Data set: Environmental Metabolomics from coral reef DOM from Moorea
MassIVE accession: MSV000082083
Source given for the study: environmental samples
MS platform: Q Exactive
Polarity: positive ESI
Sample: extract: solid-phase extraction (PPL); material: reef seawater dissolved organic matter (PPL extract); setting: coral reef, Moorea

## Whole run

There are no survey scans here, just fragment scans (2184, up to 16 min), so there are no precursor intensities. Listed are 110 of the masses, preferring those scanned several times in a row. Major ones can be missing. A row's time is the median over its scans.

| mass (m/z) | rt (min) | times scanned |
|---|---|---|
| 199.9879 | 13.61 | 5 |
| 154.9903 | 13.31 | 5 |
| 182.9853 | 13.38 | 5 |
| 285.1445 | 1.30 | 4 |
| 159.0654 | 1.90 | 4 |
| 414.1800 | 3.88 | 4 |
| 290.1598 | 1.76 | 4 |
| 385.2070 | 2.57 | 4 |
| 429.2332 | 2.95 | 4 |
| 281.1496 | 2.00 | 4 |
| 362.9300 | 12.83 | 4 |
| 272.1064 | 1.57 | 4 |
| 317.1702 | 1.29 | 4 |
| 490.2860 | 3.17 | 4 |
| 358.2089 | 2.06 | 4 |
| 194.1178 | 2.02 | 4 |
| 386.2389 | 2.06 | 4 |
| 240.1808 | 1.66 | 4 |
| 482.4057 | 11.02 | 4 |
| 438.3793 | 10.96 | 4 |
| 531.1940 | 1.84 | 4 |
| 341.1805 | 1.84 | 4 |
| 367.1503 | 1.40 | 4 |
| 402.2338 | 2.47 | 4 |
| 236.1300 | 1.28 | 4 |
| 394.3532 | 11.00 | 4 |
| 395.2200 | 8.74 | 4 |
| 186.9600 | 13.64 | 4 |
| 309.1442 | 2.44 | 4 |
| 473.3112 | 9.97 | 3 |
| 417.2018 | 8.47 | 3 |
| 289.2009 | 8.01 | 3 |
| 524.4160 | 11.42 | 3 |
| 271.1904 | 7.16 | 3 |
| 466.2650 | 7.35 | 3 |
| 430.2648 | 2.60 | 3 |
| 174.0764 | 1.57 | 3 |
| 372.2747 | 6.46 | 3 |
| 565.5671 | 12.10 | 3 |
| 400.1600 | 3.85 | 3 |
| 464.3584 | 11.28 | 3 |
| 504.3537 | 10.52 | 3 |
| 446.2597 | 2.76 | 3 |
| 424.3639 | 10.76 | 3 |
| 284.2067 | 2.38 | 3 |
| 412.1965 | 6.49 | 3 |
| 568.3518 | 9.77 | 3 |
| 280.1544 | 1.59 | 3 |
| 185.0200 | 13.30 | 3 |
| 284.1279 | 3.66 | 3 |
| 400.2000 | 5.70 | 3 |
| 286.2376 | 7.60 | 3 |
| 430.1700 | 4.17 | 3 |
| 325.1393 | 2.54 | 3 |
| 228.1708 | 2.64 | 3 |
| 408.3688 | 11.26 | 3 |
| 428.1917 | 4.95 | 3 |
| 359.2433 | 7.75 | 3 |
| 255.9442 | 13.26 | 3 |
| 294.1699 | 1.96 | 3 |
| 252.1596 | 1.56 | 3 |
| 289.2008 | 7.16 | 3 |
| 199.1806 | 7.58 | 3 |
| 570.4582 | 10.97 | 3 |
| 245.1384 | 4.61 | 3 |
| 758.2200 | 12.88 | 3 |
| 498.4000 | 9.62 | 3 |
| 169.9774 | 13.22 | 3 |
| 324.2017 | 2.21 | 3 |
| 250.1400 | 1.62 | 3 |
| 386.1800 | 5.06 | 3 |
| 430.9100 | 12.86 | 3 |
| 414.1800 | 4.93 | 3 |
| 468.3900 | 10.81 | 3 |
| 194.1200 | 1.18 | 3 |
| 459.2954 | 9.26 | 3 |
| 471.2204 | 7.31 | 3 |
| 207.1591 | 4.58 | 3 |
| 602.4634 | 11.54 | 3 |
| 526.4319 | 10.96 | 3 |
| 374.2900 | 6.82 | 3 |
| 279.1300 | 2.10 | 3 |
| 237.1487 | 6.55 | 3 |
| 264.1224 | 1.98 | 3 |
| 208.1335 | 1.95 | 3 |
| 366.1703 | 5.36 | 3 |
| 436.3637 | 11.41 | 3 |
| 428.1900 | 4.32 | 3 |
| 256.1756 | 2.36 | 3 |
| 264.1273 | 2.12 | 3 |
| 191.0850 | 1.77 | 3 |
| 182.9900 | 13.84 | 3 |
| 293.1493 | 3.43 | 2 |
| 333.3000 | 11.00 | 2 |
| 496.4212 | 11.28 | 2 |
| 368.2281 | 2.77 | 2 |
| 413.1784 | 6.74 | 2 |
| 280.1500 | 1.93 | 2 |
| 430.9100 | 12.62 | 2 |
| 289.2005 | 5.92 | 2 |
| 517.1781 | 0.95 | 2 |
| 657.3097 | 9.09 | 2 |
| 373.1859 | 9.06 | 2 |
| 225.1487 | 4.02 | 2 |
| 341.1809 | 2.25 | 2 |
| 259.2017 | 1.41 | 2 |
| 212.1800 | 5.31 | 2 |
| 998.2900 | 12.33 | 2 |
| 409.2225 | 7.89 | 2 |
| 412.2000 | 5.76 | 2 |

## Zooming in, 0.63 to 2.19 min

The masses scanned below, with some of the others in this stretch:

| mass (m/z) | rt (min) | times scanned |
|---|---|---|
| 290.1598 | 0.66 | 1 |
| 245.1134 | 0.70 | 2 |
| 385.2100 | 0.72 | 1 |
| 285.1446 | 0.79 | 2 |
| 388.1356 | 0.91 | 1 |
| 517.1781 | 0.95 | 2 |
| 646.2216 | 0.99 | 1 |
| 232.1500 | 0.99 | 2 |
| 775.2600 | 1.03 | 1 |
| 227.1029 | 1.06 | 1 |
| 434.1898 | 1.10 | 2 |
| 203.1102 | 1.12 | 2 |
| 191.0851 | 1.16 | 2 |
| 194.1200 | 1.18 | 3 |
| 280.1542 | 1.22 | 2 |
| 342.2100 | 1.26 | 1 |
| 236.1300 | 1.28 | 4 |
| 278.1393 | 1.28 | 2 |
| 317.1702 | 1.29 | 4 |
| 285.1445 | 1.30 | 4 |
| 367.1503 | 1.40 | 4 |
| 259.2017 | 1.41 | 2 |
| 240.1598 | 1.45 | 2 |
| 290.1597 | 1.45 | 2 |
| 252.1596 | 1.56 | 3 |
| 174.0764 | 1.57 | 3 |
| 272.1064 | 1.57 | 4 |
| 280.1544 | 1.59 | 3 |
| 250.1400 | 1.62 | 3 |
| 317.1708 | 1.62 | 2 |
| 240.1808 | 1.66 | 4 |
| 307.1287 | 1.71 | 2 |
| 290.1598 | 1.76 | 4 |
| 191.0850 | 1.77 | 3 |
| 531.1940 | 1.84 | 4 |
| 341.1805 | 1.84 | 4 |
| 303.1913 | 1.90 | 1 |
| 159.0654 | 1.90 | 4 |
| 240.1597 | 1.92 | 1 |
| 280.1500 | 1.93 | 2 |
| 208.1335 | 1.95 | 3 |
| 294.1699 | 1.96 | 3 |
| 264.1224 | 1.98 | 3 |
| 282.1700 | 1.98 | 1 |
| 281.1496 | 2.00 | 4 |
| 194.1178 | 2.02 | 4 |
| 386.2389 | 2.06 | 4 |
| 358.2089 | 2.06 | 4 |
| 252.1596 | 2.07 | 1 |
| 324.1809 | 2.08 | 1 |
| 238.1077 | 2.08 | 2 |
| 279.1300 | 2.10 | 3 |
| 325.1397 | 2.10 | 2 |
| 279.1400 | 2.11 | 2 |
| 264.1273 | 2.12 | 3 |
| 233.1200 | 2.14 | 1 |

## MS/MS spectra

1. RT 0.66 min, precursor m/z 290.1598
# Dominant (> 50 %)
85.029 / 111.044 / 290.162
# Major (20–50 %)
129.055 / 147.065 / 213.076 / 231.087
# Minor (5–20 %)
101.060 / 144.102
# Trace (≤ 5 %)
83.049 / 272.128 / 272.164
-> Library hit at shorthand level: CAR 6:1;O2 | C13H23NO6 | [M+H]+. (acylcarnitine).
Peak assignments: m/z 83.049 C5H7O+ | m/z 85.029 C4H5O2+ | m/z 101.060 C5H9O2+ | m/z 111.044 C6H7O2+ | m/z 129.055 C6H9O3+ | m/z 144.102 C7H14NO2+ | m/z 213.076 C10H13O5+ | m/z 231.087 C10H15O6+ | m/z 290.162 C13H24NO6+ precursor

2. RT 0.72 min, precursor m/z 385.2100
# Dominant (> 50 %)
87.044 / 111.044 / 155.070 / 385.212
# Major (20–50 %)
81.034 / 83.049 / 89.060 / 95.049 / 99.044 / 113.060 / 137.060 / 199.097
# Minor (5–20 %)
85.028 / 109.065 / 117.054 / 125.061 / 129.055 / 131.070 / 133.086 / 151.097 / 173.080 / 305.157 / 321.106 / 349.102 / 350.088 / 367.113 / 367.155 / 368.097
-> By mass alone: 155.070 C8H11O3+, 151.097 C6H15O4+, 137.060 C8H9O2+, 133.086 C6H13O3+, 131.070 C6H11O3+, 129.055 C6H9O3+, 117.054 C5H9O3+, 113.060 C6H9O2+, 111.044 C6H7O2+, 109.065 C7H9O+, 99.044 C5H7O2+, 95.049 C6H7O+, 89.060 C4H9O2+, 87.044 C4H7O2+, 85.028 C4H5O2+, 83.049 C5H7O+, 81.034 C5H5O+.

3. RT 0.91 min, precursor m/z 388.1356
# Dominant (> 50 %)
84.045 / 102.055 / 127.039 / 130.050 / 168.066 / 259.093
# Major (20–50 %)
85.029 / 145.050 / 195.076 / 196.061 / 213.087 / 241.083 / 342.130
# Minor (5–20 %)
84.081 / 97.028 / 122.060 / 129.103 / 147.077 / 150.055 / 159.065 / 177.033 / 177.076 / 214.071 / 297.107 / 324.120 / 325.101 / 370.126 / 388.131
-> The ion is C15H22N3O9+. Confidence 0.93.
Peak assignments: m/z 84.045 C4H6NO+ | m/z 84.081 C5H10N+ | m/z 85.029 C4H5O2+ | m/z 97.028 C5H5O2+ | m/z 102.055 C4H8NO2+ | m/z 122.060 C7H8NO+ | m/z 127.039 C6H7O3+ | m/z 129.103 C6H13N2O+ | m/z 130.050 C5H8NO3+ | m/z 145.050 C6H9O4+ | m/z 147.077 C5H11N2O3+ | m/z 150.055 C8H8NO2+ | m/z 159.065 C7H11O4+ | m/z 168.066 C8H10NO3+ | m/z 177.076 C7H13O5+ | m/z 195.076 C9H11N2O3+ | m/z 196.061 C9H10NO4+ | m/z 213.087 C9H13N2O4+ | m/z 214.071 C9H12NO5+ | m/z 241.083 C10H13N2O5+ | m/z 259.093 C10H15N2O6+ | m/z 324.120 C14H18N3O6+ | m/z 342.130 C14H20N3O7+ | m/z 370.126 C15H20N3O8+ | m/z 388.131 C15H22N3O9+ precursor

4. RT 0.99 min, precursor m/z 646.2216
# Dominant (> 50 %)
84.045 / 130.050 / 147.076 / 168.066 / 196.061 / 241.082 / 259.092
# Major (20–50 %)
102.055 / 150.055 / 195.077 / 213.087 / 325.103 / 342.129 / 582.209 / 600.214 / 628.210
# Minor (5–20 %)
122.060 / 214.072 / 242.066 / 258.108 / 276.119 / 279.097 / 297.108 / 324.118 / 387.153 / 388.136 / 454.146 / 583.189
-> Ion C25H36N5O15+, likely [M+H]+ of C25H35N5O15; structure open. Confidence 0.95. Class: Carboxylic acids and derivatives.
Peak assignments: m/z 84.045 C4H6NO+ | m/z 102.055 C4H8NO2+ | m/z 122.060 C7H8NO+ | m/z 130.050 C5H8NO3+ | m/z 147.076 C5H11N2O3+ | m/z 150.055 C8H8NO2+ | m/z 168.066 C8H10NO3+ | m/z 195.077 C9H11N2O3+ | m/z 196.061 C9H10NO4+ | m/z 213.087 C9H13N2O4+ | m/z 241.082 C10H13N2O5+ | m/z 242.066 C10H12NO6+ | m/z 258.108 C10H16N3O5+ | m/z 259.092 C10H15N2O6+ | m/z 276.119 C10H18N3O6+ | m/z 279.097 C13H15N2O5+ | m/z 297.108 C13H17N2O6+ | m/z 324.118 C14H18N3O6+ | m/z 325.103 C14H17N2O7+ | m/z 342.129 C14H20N3O7+ | m/z 388.136 C15H22N3O9+ | m/z 454.146 C19H24N3O10+ | m/z 583.189 C24H31N4O13+ | m/z 600.214 C24H34N5O13+ | m/z 628.210 C25H34N5O14+

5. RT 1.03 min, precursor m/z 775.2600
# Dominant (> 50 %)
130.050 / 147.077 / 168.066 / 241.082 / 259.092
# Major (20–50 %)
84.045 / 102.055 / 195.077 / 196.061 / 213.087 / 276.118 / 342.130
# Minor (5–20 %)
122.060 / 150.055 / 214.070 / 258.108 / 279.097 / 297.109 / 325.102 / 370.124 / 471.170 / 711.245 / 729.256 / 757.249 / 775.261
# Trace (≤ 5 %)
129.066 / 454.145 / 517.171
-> Ion C30H43N6O18+, likely [M+H]+ of C30H42N6O18; structure open. Confidence 0.89.
Peak assignments: m/z 84.045 C4H6NO+ | m/z 102.055 C4H8NO2+ | m/z 122.060 C7H8NO+ | m/z 129.066 C5H9N2O2+ | m/z 130.050 C5H8NO3+ | m/z 147.077 C5H11N2O3+ | m/z 150.055 C8H8NO2+ | m/z 168.066 C8H10NO3+ | m/z 195.077 C9H11N2O3+ | m/z 196.061 C9H10NO4+ | m/z 213.087 C9H13N2O4+ | m/z 241.082 C10H13N2O5+ | m/z 258.108 C10H16N3O5+ | m/z 259.092 C10H15N2O6+ | m/z 276.118 C8H16N6O5+• | m/z 342.130 C14H20N3O7+ | m/z 454.145 C19H24N3O10+ | m/z 471.170 C18H31O14+ | m/z 729.256 C29H41N6O16+ | m/z 775.261 C30H43N6O18+ precursor

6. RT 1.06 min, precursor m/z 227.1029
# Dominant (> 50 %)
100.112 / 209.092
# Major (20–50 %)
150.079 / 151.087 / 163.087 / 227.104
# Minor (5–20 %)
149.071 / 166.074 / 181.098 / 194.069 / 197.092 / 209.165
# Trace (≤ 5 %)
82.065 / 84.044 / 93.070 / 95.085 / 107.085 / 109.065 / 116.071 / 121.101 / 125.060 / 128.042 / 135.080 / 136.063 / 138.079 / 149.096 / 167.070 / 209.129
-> Ion C10H15N2O4+, likely [M+H]+ of C10H14N2O4; structure open. Confidence 0.95.
Peak assignments: m/z 93.070 C7H9+ | m/z 95.085 C7H11+ | m/z 107.085 C8H11+ | m/z 116.071 C5H10NO2+ | m/z 121.101 C9H13+ | m/z 149.071 C8H9N2O+ | m/z 150.079 C8H10N2O+• | m/z 151.087 C8H11N2O+ | m/z 163.087 C9H11N2O+ | m/z 167.070 C9H11O3+ | m/z 181.098 C9H13N2O2+ | m/z 194.069 C9H10N2O3+• | m/z 197.092 C9H13N2O3+ | m/z 209.092 C10H13N2O3+ | m/z 227.104 C10H15N2O4+ precursor

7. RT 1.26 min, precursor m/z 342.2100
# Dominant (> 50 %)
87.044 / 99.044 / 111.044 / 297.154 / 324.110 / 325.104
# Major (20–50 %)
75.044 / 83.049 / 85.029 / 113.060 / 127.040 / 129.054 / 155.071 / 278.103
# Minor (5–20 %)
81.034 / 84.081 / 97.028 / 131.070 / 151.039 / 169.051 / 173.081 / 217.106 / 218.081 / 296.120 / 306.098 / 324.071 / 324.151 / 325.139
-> By mass alone: 155.071 C8H11O3+, 131.070 C6H11O3+, 129.054 C6H9O3+, 127.040 C6H7O3+, 113.060 C6H9O2+, 111.044 C6H7O2+, 99.044 C5H7O2+, 97.028 C5H5O2+, 87.044 C4H7O2+, 85.029 C4H5O2+, 84.081 C5H10N+, 83.049 C5H7O+, 81.034 C5H5O+, 75.044 C3H7O2+.

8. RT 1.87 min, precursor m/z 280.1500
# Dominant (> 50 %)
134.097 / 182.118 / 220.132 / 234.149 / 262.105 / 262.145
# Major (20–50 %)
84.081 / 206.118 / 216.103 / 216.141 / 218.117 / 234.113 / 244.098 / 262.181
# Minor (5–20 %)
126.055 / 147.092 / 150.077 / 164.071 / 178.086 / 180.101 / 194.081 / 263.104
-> By mass alone: 150.077 C6H8N5+, 147.092 C9H11N2+, 126.055 C6H8NO2+, 84.081 C5H10N+.

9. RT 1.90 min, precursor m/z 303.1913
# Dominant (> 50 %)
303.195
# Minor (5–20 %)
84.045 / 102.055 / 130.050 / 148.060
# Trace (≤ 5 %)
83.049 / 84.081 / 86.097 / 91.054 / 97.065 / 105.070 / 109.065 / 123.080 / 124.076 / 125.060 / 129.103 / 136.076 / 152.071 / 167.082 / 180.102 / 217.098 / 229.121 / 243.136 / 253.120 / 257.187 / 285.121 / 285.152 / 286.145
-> Candidate ion formulas, none certain: C14H27N2O5+ 0.76. If right, neutral C14H26N2O5, [M+H]+. If C14H27N2O5+: assigned ions: 152.071 C8H10NO2+, 148.060 C5H10NO4+, 136.076 C8H10NO+, 130.050 C5H8NO3+, 129.103 C6H13N2O+, 125.060 C7H9O2+, 124.076 C7H10NO+, 123.080 C8H11O+, 109.065 C7H9O+, 105.070 C8H9+, 102.055 C4H8NO2+, 97.065 C6H9O+, 91.054 C7H7+, 86.097 C5H12N+, 84.081 C5H10N+, 84.045 C4H6NO+, 83.049 C5H7O+.

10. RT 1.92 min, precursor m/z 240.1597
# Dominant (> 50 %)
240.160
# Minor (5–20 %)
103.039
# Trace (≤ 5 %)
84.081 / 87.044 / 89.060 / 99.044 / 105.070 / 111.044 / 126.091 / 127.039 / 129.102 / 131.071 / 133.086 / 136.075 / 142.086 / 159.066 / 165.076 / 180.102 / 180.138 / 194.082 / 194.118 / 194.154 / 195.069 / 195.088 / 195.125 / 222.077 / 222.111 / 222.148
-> Ion C13H22NO3+, likely [M+H]+ of C13H21NO3; structure open. Confidence 0.75.
Peak assignments: m/z 84.081 C5H10N+ | m/z 87.044 C4H7O2+ | m/z 99.044 C5H7O2+ | m/z 103.039 C4H7O3+ | m/z 105.070 C8H9+ | m/z 111.044 C6H7O2+ | m/z 126.091 C7H12NO+ | m/z 127.039 C6H7O3+ | m/z 131.071 C6H11O3+ | m/z 136.075 C8H10NO+ | m/z 142.086 C7H12NO2+ | m/z 180.102 C10H14NO2+ | m/z 180.138 C11H18NO+ | m/z 194.118 C11H16NO2+ | m/z 194.154 C12H20NO+ | m/z 195.125 C11H17NO2+• | m/z 240.160 C13H22NO3+ precursor

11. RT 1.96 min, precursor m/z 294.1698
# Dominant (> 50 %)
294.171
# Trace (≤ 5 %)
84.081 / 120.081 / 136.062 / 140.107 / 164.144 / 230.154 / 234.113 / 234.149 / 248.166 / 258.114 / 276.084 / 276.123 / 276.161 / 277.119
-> Tentative composition C16H24NO4+. Confidence 0.62.
Peak assignments: m/z 84.081 C5H10N+ | m/z 120.081 C8H10N+ | m/z 140.107 C8H14NO+ | m/z 164.144 C11H18N+ | m/z 230.154 C15H20NO+ | m/z 234.113 C13H16NO3+ | m/z 234.149 C14H20NO2+ | m/z 294.171 C16H24NO4+ precursor

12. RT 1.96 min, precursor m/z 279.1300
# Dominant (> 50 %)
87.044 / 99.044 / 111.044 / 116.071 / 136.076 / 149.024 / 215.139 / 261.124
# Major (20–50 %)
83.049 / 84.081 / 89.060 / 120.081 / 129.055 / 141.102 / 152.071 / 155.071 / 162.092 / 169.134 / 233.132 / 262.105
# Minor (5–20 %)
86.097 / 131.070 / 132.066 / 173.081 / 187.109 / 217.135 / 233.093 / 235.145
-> By mass alone: 173.081 C8H13O4+, 169.134 C9H17N2O+, 152.071 C8H10NO2+, 141.102 C7H13N2O+, 136.076 C8H10NO+, 132.066 C5H10NO3+, 131.070 C6H11O3+, 129.055 C6H9O3+, 120.081 C8H10N+, 116.071 C5H10NO2+, 111.044 C6H7O2+, 99.044 C5H7O2+, 89.060 C4H9O2+, 87.044 C4H7O2+, 86.097 C5H12N+, 84.081 C5H10N+, 83.049 C5H7O+.

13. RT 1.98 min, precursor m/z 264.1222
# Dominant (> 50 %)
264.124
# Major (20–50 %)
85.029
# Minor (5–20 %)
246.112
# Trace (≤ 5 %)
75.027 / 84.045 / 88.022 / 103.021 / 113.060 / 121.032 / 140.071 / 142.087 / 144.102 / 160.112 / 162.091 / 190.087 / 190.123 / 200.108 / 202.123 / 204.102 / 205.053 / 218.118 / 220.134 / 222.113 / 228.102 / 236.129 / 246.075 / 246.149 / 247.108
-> Tentative composition C14H18NO4+. A better scan would help confirm this. Confidence 0.70.
Peak assignments: m/z 85.029 C4H5O2+ | m/z 144.102 C7H14NO2+ | m/z 160.112 C11H14N+ | m/z 218.118 C13H16NO2+ | m/z 222.113 C12H16NO3+ | m/z 246.112 C14H16NO3+ | m/z 264.124 C14H18NO4+ precursor

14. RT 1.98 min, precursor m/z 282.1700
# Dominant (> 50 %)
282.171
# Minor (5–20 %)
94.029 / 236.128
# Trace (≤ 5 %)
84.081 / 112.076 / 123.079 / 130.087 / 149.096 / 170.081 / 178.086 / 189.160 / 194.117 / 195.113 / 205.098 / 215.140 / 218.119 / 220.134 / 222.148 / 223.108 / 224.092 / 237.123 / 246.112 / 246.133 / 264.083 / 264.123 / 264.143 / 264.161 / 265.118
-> Tentative composition C15H24NO4+. Confidence 0.79.
Peak assignments: m/z 84.081 C5H10N+ | m/z 94.029 C5H4NO+ | m/z 112.076 C6H10NO+ | m/z 130.087 C6H12NO2+ | m/z 149.096 C10H13O+ | m/z 170.081 C8H12NO3+ | m/z 178.086 C10H12NO2+ | m/z 194.117 C11H16NO2+ | m/z 218.119 C13H16NO2+ | m/z 220.134 C13H18NO2+ | m/z 222.148 C13H20NO2+ | m/z 224.092 C11H14NO4+ | m/z 236.128 C13H18NO3+ | m/z 282.171 C15H24NO4+ precursor

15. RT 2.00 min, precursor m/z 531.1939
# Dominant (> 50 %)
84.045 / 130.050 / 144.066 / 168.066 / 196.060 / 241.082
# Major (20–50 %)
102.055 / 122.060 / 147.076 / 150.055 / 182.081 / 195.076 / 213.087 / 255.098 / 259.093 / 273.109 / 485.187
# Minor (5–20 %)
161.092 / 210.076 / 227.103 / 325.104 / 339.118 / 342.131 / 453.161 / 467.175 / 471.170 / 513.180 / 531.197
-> Ion C21H31N4O12+, likely [M+H]+ of C21H30N4O12; structure open. Confidence 0.91. Class: Carboxylic acids and derivatives.
Peak assignments: m/z 84.045 C4H6NO+ | m/z 102.055 C4H8NO2+ | m/z 122.060 C7H8NO+ | m/z 130.050 C5H8NO3+ | m/z 144.066 C6H10NO3+ | m/z 147.076 C5H11N2O3+ | m/z 150.055 C8H8NO2+ | m/z 161.092 C6H13N2O3+ | m/z 168.066 C8H10NO3+ | m/z 182.081 C9H12NO3+ | m/z 195.076 C9H11N2O3+ | m/z 196.060 C9H10NO4+ | m/z 210.076 C10H12NO4+ | m/z 213.087 C9H13N2O4+ | m/z 227.103 C10H15N2O4+ | m/z 241.082 C10H13N2O5+ | m/z 255.098 C11H15N2O5+ | m/z 259.093 C10H15N2O6+ | m/z 273.109 C11H17N2O6+ | m/z 325.104 C14H17N2O7+ | m/z 339.118 C15H19N2O7+ | m/z 342.131 C14H20N3O7+ | m/z 453.161 C19H25N4O9+ | m/z 467.175 C17H29N3O12+• | m/z 485.187 C20H29N4O10+ | m/z 531.197 C21H31N4O12+ precursor

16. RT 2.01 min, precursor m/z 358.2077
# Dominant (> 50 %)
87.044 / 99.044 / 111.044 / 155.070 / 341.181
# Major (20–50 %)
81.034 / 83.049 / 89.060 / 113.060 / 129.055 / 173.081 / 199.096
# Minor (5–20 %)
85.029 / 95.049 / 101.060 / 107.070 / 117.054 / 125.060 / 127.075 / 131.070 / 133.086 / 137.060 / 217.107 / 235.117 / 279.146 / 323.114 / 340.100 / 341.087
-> Ion C14H32NO9+, likely [M+NH4]+ of C14H28O9; structure open. Confidence 0.98.
Peak assignments: m/z 81.034 C5H5O+ | m/z 83.049 C5H7O+ | m/z 85.029 C4H5O2+ | m/z 87.044 C4H7O2+ | m/z 89.060 C4H9O2+ | m/z 95.049 C6H7O+ | m/z 99.044 C5H7O2+ | m/z 101.060 C5H9O2+ | m/z 107.070 C4H11O3+ | m/z 111.044 C6H7O2+ | m/z 113.060 C6H9O2+ | m/z 117.054 C5H9O3+ | m/z 125.060 C7H9O2+ | m/z 127.075 C7H11O2+ | m/z 129.055 C6H9O3+ | m/z 131.070 C6H11O3+ | m/z 133.086 C6H13O3+ | m/z 137.060 C8H9O2+ | m/z 155.070 C8H11O3+ | m/z 173.081 C8H13O4+ | m/z 341.181 C14H29O9+

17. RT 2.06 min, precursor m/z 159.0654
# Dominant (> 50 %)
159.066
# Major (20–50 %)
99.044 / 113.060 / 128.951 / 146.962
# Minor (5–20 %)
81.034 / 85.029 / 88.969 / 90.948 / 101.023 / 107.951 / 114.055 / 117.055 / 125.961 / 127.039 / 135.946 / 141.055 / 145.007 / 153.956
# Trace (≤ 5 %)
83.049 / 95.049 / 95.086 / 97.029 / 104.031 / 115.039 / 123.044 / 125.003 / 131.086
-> Ion C7H11O4+, likely [M+H]+ of C7H10O4; structure open.

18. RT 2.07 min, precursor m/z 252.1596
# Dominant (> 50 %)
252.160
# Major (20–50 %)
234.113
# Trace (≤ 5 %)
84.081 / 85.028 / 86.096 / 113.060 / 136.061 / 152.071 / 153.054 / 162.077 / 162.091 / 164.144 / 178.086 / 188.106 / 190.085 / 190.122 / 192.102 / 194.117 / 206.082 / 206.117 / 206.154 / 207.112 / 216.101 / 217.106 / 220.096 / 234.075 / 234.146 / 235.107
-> Tentative composition C14H22NO3+.

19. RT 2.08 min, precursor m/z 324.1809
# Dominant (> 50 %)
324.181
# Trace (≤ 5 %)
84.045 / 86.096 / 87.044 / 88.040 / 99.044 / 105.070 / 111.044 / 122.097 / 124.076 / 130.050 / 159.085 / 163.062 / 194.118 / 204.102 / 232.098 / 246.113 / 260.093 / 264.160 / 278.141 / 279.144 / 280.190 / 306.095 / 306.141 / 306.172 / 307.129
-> Tentative composition C17H26NO5+. A better scan would help confirm this.

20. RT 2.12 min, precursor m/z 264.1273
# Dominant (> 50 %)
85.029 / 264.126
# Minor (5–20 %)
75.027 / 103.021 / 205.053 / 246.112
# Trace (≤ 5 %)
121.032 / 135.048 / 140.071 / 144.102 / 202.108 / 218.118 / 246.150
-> The ion is C11H22NO4S+. Confidence 0.96.
Peak assignments: m/z 75.027 C3H7S+ | m/z 85.029 C4H5O2+ | m/z 103.021 C4H7OS+ | m/z 121.032 C4H9O2S+ | m/z 144.102 C7H14NO2+ | m/z 205.053 C8H13O4S+ | m/z 264.126 C11H22NO4S+ precursor

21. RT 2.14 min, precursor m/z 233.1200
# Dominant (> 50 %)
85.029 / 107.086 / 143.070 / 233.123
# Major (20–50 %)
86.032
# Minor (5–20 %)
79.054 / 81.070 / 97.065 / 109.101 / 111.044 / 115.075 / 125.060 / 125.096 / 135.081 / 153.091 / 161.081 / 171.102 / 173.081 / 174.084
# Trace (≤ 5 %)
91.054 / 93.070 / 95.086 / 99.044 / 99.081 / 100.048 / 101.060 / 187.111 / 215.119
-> Candidate ion formulas, none certain: C11H21O3S+ 0.51. If C11H21O3S+: assigned product ions: 171.102 C9H15O3+, 153.091 C9H13O2+, 143.070 C7H11O3+, 135.081 C9H11O+, 125.096 C8H13O+, 125.060 C7H9O2+, 115.075 C6H11O2+, 111.044 C6H7O2+, 109.101 C8H13+, 107.086 C8H11+, 99.081 C6H11O+, 99.044 C5H7O2+, 97.065 C6H9O+, 85.029 C4H5O2+, 81.070 C6H9+, 79.054 C6H7+.

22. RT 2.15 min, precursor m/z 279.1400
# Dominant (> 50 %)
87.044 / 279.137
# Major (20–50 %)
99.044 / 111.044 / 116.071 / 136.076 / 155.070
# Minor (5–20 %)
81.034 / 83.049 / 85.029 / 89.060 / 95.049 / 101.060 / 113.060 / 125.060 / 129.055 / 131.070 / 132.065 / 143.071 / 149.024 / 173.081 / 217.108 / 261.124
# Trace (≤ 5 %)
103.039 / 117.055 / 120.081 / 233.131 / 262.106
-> By mass alone: 125.060 C7H9O2+, 113.060 C6H9O2+, 111.044 C6H7O2+, 101.060 C5H9O2+, 99.044 C5H7O2+, 95.049 C6H7O+, 89.060 C4H9O2+, 87.044 C4H7O2+, 85.029 C4H5O2+, 83.049 C5H7O+, 81.034 C5H5O+.

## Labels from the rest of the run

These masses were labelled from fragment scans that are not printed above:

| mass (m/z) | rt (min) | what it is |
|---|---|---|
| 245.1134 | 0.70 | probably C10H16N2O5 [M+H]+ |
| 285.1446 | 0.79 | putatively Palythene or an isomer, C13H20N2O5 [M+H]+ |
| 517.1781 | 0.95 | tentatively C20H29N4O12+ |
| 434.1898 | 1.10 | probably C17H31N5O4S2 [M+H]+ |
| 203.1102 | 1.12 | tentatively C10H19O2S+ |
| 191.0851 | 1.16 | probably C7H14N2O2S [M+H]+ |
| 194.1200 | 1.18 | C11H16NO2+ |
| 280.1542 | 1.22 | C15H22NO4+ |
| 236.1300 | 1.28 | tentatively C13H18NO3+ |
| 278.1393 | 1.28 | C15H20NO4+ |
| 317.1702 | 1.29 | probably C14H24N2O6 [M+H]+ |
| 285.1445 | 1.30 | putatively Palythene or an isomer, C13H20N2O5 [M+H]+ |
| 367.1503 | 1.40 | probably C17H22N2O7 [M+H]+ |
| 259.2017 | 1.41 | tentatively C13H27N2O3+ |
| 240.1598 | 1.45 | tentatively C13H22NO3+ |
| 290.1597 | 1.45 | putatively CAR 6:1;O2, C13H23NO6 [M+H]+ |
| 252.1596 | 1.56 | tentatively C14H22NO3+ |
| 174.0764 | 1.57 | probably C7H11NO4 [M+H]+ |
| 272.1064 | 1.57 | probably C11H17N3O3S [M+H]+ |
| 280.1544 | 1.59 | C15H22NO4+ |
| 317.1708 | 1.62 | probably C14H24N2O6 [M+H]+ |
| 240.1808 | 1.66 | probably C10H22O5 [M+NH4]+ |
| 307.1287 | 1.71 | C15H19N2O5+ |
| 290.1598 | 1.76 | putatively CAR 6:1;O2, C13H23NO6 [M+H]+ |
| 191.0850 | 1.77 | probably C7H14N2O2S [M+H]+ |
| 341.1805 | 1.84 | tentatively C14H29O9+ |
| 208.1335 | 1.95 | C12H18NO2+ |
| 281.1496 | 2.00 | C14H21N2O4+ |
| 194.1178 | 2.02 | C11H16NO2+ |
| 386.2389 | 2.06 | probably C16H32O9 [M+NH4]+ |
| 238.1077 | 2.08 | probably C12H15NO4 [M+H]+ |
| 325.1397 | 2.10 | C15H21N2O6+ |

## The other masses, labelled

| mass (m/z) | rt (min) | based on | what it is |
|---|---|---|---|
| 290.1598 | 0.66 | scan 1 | putatively CAR 6:1;O2, C13H23NO6 [M+H]+ |
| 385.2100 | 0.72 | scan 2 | unassigned |
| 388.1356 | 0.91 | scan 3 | C15H22N3O9+ |
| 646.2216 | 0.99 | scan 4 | probably C25H35N5O15 [M+H]+ |
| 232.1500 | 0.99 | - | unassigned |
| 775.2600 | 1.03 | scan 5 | probably C30H42N6O18 [M+H]+ |
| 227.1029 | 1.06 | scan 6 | probably C10H14N2O4 [M+H]+ |
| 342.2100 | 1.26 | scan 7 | unassigned |
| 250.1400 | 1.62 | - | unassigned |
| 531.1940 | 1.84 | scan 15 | probably C21H30N4O12 [M+H]+ |
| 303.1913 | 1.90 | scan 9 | unassigned |
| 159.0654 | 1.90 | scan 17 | probably C7H10O4 [M+H]+ |
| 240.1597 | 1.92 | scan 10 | probably C13H21NO3 [M+H]+ |
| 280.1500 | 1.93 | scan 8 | unassigned |
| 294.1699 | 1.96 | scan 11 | tentatively C16H24NO4+ |
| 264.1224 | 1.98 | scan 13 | tentatively C14H18NO4+ |
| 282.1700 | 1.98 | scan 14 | tentatively C15H24NO4+ |
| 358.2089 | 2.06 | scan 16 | probably C14H28O9 [M+NH4]+ |
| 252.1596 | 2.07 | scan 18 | tentatively C14H22NO3+ |
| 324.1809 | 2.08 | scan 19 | tentatively C17H26NO5+ |
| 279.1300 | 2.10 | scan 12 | unassigned |
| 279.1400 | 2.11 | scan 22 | unassigned |
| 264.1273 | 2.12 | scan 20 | C11H22NO4S+ |
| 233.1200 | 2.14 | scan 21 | unassigned |